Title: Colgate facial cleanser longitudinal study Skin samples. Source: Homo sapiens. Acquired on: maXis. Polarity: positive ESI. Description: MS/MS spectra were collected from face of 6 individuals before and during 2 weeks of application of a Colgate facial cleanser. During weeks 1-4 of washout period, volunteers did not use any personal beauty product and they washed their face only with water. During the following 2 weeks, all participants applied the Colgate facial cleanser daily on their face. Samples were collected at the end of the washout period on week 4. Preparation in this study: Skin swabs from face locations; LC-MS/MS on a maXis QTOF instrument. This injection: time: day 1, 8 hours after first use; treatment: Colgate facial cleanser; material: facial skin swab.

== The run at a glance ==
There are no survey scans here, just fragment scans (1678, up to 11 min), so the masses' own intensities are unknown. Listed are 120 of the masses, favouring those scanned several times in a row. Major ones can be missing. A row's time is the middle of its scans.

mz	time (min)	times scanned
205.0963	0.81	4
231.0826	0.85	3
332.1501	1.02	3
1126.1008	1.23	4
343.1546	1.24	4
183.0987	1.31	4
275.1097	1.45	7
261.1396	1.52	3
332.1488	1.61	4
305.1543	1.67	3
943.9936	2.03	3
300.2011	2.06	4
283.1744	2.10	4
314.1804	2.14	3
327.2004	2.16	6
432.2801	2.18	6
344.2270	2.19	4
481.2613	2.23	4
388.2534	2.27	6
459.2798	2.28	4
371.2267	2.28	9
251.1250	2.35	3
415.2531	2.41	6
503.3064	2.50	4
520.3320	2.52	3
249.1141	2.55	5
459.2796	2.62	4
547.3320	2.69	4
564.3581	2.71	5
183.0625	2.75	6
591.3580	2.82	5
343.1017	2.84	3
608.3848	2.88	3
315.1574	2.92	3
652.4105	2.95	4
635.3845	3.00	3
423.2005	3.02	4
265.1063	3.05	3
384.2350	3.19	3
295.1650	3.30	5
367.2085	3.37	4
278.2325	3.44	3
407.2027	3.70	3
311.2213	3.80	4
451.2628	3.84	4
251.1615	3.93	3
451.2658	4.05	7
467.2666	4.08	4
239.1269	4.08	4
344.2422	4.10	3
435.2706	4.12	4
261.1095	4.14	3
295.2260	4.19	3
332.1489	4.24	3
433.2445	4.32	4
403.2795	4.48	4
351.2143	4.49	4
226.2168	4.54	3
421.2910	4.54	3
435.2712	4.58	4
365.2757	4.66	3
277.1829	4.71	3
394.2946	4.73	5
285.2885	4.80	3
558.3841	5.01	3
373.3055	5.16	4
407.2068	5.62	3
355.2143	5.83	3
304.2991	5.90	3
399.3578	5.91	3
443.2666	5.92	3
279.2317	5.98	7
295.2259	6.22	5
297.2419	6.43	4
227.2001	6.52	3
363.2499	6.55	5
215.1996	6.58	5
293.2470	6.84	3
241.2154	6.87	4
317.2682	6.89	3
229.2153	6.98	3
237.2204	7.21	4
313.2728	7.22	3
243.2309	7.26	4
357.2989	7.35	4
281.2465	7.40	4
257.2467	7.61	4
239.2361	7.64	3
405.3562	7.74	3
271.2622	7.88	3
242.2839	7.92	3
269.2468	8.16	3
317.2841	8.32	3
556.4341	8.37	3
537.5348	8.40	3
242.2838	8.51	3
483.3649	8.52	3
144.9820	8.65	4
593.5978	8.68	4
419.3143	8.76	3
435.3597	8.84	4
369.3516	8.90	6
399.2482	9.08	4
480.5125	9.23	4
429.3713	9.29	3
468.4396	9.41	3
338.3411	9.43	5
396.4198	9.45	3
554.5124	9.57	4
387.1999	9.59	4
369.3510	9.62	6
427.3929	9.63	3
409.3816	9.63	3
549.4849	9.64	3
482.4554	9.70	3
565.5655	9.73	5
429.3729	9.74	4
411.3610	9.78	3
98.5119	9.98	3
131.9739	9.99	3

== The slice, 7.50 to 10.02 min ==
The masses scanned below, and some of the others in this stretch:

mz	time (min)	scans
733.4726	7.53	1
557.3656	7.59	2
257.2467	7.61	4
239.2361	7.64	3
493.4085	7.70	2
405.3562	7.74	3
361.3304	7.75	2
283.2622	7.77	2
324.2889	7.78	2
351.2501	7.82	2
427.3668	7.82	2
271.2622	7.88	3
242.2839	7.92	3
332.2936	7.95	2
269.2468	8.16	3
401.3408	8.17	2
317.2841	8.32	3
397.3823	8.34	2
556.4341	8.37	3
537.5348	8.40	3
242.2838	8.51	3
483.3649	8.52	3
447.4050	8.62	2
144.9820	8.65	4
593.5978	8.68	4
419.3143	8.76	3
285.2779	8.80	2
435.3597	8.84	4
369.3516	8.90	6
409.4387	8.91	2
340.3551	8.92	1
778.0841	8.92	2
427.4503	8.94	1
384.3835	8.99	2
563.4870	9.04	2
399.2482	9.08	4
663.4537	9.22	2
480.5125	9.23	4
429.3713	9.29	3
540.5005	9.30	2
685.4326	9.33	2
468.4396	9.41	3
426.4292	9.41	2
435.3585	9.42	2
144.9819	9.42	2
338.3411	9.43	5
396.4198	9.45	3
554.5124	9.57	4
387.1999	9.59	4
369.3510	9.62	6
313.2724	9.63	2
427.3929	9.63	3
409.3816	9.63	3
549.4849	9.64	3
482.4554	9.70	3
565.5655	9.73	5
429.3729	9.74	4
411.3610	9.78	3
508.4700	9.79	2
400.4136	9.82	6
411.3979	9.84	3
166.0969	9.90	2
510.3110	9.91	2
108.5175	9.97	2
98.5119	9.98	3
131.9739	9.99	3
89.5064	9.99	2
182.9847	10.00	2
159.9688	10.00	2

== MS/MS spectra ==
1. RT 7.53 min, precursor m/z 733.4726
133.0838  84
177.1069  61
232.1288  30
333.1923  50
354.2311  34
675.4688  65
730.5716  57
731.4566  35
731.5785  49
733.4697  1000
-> Formula only (level 4): C44H57FN8O, [M+H]+.
Fragment ions: 177.1069: C12H14F+; 232.1288: C10H14N7+; 333.1923: C15H22FN8+; 733.4697: C44H58FN8O+ (precursor)

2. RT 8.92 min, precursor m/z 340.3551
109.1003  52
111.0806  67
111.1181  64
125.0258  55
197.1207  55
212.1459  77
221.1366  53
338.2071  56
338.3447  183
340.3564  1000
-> Best ion formula, uncertain: C22H46NO+. A better scan would help confirm this.

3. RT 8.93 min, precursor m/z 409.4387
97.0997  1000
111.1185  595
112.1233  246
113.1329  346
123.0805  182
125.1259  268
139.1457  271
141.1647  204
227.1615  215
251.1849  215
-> Best ion formula, uncertain: C28H57O+. Much of the strong signal is not assigned to this ion.

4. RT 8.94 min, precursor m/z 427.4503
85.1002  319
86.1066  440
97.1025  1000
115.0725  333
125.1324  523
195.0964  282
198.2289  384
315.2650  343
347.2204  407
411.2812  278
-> Best ion formula, uncertain: C28H59O2+. Much of the strong signal is not assigned to this ion.

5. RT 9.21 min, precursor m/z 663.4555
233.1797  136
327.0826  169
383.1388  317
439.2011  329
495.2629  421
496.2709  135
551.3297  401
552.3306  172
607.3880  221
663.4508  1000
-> Formula C42H63O4P, ion [M+H]+. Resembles Tris(2,4-di-tert-butylphenyl)phosphate (CC(C)(C)c1ccc(OP(=O)(Oc2ccc(C(C)(C)C)cc2C(C)(C)C)Oc2ccc(C(C)(C)C)cc2C(C)(C)C)c(C(C)(C)C)c1) but not peak for peak; possibly an isomer.
Fragment ions: 383.1388: C22H24O4P+; 439.2011: C26H32O4P+; 495.2629: C30H40O4P+; 551.3297: C34H48O4P+; 607.3880: C38H56O4P+; 663.4508: C42H64O4P+ (precursor)

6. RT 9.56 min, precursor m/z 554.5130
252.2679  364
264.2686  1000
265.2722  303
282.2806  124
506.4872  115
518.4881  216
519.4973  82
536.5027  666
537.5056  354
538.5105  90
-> Ion C34H68NO4+, likely [M+H]+ of C34H67NO4; structure open.
Fragment ions: 252.2679: C17H34N+; 264.2686: C18H34N+; 282.2806: C18H36NO+; 518.4881: C34H64NO2+; 536.5027: C34H66NO3+

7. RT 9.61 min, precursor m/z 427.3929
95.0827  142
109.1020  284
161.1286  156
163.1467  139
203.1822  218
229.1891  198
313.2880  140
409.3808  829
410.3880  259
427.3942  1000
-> Ion formula C30H51O+; adduct and structure open.
Fragment ions: 109.1020: C8H13+; 163.1467: C12H19+; 313.2880: C23H37+; 409.3808: C30H49+; 427.3942: C30H51O+ (precursor)
Structure candidates for C30H50O [M+H]+, most likely first: Citrostadienol, CC=C(CCC(C)C1CCC2C3=CCC4C(C)C(O)CCC4(C)C3CCC21C)C(C)C: 24%; obtusifoliol, C=C(CCC(C)C1CCC2(C)C3=C(CCC12C)C1(C)CCC(O)C(C)C1CC3)C(C)C: 16%; CCC(CCC(C)C1CCC2C3=CCC4C(C)C(O)CCC4(C)C3CCC21C)=C(C)C: 5%; C=C(C)C(CC)CCC(C)C1CCC2C3=CCC4C(C)C(O)CCC4(C)C3CCC21C: 5%; something else: 50%

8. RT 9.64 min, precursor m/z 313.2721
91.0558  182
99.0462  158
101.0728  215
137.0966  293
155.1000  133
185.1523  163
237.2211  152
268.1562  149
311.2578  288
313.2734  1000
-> Best ion formula, uncertain: C19H37O3+.

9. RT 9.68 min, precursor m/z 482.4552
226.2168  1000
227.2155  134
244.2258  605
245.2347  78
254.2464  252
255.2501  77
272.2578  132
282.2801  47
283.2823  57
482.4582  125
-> Ion C30H60NO3+, likely [M+H]+ of C30H59NO3; structure open.
Fragment ions: 226.2168: C14H28NO+; 244.2258: C14H30NO2+; 254.2464: C16H32NO+; 272.2578: C16H34NO2+; 282.2801: C18H36NO+; 482.4582: C30H60NO3+ (precursor)
Structure candidates for C30H59NO3 [M+H]+, most likely first: CCCCCCCCCCCCCCCC(=O)OCCNC(=O)CCCCCCCCCCC (in silico): 16%; something else: 84%

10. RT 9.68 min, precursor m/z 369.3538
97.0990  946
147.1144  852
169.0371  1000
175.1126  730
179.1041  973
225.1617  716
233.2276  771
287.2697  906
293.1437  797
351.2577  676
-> Ion formula C27H45+; adduct and structure open. A better scan would help confirm this.

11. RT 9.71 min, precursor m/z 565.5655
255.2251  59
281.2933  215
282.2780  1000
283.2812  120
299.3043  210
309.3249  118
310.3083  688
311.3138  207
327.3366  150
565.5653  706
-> [M+H]+ of C36H72N2O2; probably N-[2-(hexadecanoylamino)ethyl]octadecanamide, CCCCCCCCCCCCCCCCCC(=O)NCCNC(=O)CCCCCCCCCCCCCCC or a near isomer.
Fragment ions: 281.2933: C18H37N2+; 282.2780: C18H36NO+; 299.3043: C18H39N2O+; 309.3249: C20H41N2+; 310.3083: C20H40NO+; 327.3366: C20H43N2O+; 565.5653: C36H73N2O2+ (precursor)

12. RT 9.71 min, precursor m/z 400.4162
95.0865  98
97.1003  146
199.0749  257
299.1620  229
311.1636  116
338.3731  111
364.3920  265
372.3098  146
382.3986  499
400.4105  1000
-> Ion formula C25H54NO2+; adduct and structure open. A better scan would help confirm this.

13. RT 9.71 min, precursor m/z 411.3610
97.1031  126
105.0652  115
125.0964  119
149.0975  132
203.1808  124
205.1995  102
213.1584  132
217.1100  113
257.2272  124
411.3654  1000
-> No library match. No confident formula. Fragments with one fitting formula: 105.0652 C3H9N2O2+.

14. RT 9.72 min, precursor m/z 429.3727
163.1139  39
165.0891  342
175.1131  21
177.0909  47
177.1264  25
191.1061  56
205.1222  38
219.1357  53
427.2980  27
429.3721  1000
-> Ion formula C29H49O2+; adduct and structure open. A better scan would help confirm this.

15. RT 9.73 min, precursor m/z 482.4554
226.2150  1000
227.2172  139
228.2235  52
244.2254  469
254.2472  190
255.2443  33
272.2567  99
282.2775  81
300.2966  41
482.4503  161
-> Ion C30H60NO3+, likely [M+H]+ of C30H59NO3; structure open.
Fragment ions: 226.2150: C14H28NO+; 244.2254: C14H30NO2+; 254.2472: C16H32NO+; 272.2567: C16H34NO2+; 282.2775: C18H36NO+; 482.4503: C30H60NO3+ (precursor)
Structure candidates for C30H59NO3 [M+H]+, most likely first: CCCCCCCCCCCCCCCC(=O)OCCNC(=O)CCCCCCCCCCC (in silico): 16%; something else: 84%

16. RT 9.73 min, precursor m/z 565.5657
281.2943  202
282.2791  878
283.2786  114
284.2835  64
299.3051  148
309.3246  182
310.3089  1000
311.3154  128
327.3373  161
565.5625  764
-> [M+H]+ of C36H72N2O2; probably N-[2-(hexadecanoylamino)ethyl]octadecanamide, CCCCCCCCCCCCCCCCCC(=O)NCCNC(=O)CCCCCCCCCCCCCCC or a near isomer.
Fragment ions: 281.2943: C18H37N2+; 282.2791: C18H36NO+; 299.3051: C18H39N2O+; 309.3246: C20H41N2+; 310.3089: C20H40NO+; 327.3373: C20H43N2O+; 565.5625: C36H73N2O2+ (precursor)

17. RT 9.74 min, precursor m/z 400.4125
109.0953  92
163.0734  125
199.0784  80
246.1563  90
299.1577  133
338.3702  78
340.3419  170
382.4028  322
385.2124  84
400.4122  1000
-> Ion formula C25H54NO2+; adduct and structure open. A better scan would help confirm this.

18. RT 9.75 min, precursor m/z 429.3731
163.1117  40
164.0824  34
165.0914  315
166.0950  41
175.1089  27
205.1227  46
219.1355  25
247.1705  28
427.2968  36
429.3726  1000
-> Ion formula C29H49O2+; adduct and structure open.
Fragment ions: 163.1117: C11H15O+; 165.0914: C10H13O2+; 205.1227: C13H17O2+; 247.1705: C16H23O2+; 429.3726: C29H49O2+ (precursor)

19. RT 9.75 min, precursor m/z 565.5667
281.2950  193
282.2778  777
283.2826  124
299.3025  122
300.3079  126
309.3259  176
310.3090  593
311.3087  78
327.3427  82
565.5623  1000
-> [M+H]+ of C36H72N2O2; probably N-[2-(hexadecanoylamino)ethyl]octadecanamide, CCCCCCCCCCCCCCCCCC(=O)NCCNC(=O)CCCCCCCCCCCCCCC or a near isomer.
Fragment ions: 281.2950: C18H37N2+; 282.2778: C18H36NO+; 309.3259: C20H41N2+; 310.3090: C20H40NO+; 565.5623: C36H73N2O2+ (precursor)

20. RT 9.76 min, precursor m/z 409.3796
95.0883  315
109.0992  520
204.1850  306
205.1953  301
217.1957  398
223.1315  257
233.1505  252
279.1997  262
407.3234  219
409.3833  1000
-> Best ion formula, uncertain: C30H49+. A better scan would help confirm this. Much of the strong signal is not assigned to this ion.

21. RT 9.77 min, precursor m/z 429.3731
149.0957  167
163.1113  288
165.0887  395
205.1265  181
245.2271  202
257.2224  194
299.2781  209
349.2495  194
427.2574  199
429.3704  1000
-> Best ion formula, uncertain: C29H49O2+. Much of the strong signal is not assigned to this ion.

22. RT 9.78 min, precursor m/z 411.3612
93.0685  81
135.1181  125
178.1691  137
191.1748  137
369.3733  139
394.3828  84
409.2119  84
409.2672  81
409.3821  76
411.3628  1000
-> Best ion formula, uncertain: C29H47O+. A better scan would help confirm this.

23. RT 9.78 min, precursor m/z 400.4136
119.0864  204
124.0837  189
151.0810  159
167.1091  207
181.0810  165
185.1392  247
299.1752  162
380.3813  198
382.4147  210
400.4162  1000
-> Best ion formula, uncertain: C25H54NO2+. A better scan would help confirm this. Much of the strong signal is not assigned to this ion.

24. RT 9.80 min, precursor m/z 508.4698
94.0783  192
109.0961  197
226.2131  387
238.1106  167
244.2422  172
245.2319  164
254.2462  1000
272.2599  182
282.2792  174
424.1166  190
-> Best ion formula, uncertain: C32H62NO3+.

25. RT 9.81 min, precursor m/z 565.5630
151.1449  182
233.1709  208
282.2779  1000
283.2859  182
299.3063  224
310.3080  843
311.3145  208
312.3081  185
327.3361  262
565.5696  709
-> [M+H]+ of C36H72N2O2; probably N-[2-(hexadecanoylamino)ethyl]octadecanamide, CCCCCCCCCCCCCCCCCC(=O)NCCNC(=O)CCCCCCCCCCCCCCC or a near isomer. A better scan would help confirm this.
Fragment ions: 282.2779: C18H36NO+; 299.3063: C18H39N2O+; 310.3080: C20H40NO+; 327.3361: C20H43N2O+; 565.5696: C36H73N2O2+ (precursor)

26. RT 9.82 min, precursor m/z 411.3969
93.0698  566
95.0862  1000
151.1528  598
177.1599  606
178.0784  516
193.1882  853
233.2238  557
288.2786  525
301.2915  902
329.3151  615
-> Best ion formula, uncertain: C30H51+.

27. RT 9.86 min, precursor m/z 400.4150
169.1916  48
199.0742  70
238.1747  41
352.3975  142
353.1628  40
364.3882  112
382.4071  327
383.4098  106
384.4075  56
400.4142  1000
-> Best ion formula, uncertain: C25H54NO2+.

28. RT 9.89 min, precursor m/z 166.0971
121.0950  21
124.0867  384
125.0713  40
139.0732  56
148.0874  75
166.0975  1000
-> Ion C8H12N3O+, likely [M+H]+ of C8H11N3O; structure open.
Fragment ions: 124.0867: C6H10N3+; 125.0713: C6H9N2O+; 148.0874: C8H10N3+; 166.0975: C8H12N3O+ (precursor)
Structure candidates for C8H11N3O [M+H]+, most likely first: CC(=O)Nc1ccc(C)c(N)n1 (in silico): 10%; CC(=O)Nc1cc(C)cc(N)n1 (in silico): 4%; CC(=O)Nc1nc(N)ccc1C (in silico): 3%; something else: 83%

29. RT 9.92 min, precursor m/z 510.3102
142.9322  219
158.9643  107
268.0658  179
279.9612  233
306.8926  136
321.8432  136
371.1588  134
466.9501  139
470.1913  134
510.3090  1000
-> Best ion formula, uncertain: C33H40N3O2+. A better scan would help confirm this. Much of the strong signal is not assigned to this ion.

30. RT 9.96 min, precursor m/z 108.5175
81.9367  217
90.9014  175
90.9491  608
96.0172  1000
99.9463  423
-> Likely inorganic or metal-containing ion. A better scan would help confirm this.

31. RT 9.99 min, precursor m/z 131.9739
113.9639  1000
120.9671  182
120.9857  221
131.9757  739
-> Reads as iron adduct ion (FeC2H6NO2+). A better scan would help confirm this.

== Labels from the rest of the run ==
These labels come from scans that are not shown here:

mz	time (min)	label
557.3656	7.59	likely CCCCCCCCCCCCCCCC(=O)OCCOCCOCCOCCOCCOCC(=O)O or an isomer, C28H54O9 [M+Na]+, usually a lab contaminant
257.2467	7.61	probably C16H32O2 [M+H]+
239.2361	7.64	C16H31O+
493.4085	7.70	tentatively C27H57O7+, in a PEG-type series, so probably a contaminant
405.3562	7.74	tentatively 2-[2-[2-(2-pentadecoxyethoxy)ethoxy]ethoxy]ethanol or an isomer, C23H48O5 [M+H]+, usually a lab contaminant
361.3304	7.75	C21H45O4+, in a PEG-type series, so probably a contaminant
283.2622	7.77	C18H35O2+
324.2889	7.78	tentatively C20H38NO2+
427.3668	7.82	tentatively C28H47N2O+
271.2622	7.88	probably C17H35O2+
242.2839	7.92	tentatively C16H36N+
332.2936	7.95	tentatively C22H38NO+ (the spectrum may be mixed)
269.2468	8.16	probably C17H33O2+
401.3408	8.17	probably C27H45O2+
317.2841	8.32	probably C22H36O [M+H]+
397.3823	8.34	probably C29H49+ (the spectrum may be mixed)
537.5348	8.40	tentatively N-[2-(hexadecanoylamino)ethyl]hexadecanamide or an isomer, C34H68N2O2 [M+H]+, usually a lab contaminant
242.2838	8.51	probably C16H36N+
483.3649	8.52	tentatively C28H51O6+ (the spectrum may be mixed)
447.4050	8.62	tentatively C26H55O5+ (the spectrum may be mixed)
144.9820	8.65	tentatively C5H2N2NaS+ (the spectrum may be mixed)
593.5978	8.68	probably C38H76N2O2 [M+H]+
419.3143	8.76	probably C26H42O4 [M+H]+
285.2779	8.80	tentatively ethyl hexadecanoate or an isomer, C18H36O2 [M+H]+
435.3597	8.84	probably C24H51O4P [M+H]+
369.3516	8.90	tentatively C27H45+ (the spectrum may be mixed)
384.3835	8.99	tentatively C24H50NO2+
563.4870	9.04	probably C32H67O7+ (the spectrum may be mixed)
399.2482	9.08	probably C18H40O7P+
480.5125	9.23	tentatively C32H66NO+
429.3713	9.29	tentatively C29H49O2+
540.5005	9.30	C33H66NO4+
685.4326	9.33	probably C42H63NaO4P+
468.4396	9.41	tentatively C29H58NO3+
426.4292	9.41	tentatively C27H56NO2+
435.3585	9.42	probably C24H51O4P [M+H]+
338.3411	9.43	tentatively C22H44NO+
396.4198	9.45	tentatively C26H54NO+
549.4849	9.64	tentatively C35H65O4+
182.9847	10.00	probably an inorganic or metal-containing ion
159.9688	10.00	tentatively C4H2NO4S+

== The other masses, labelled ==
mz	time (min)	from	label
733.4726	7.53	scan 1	probably C44H57FN8O [M+H]+
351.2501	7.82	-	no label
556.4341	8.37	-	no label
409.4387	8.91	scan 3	tentatively C28H57O+ (the spectrum may be mixed)
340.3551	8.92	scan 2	tentatively C22H46NO+
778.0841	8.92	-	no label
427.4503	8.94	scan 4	tentatively C28H59O2+ (the spectrum may be mixed)
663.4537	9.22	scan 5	tentatively Tris(2,4-di-tert-butylphenyl)phosphate or an isomer, C42H63O4P [M+H]+, usually a lab contaminant
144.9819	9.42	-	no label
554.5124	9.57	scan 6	probably C34H67NO4 [M+H]+
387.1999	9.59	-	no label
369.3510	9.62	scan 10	probably C27H45+
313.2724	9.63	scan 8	tentatively C19H37O3+
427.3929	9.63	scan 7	C30H51O+
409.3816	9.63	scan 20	tentatively C30H49+ (the spectrum may be mixed)
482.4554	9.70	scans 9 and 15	probably C30H59NO3 [M+H]+
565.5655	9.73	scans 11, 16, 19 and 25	likely N-[2-(hexadecanoylamino)ethyl]octadecanamide or an isomer, C36H72N2O2 [M+H]+, usually a lab contaminant
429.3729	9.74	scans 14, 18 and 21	probably C29H49O2+
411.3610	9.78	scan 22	tentatively C29H47O+
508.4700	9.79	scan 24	tentatively C32H62NO3+
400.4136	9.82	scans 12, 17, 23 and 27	probably C25H54NO2+
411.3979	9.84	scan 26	tentatively C30H51+
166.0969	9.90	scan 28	probably C8H11N3O [M+H]+
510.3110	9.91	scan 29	tentatively C33H40N3O2+ (the spectrum may be mixed)
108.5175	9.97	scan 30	probably an inorganic or metal-containing ion
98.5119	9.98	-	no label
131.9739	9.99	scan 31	probably an iron adduct ion
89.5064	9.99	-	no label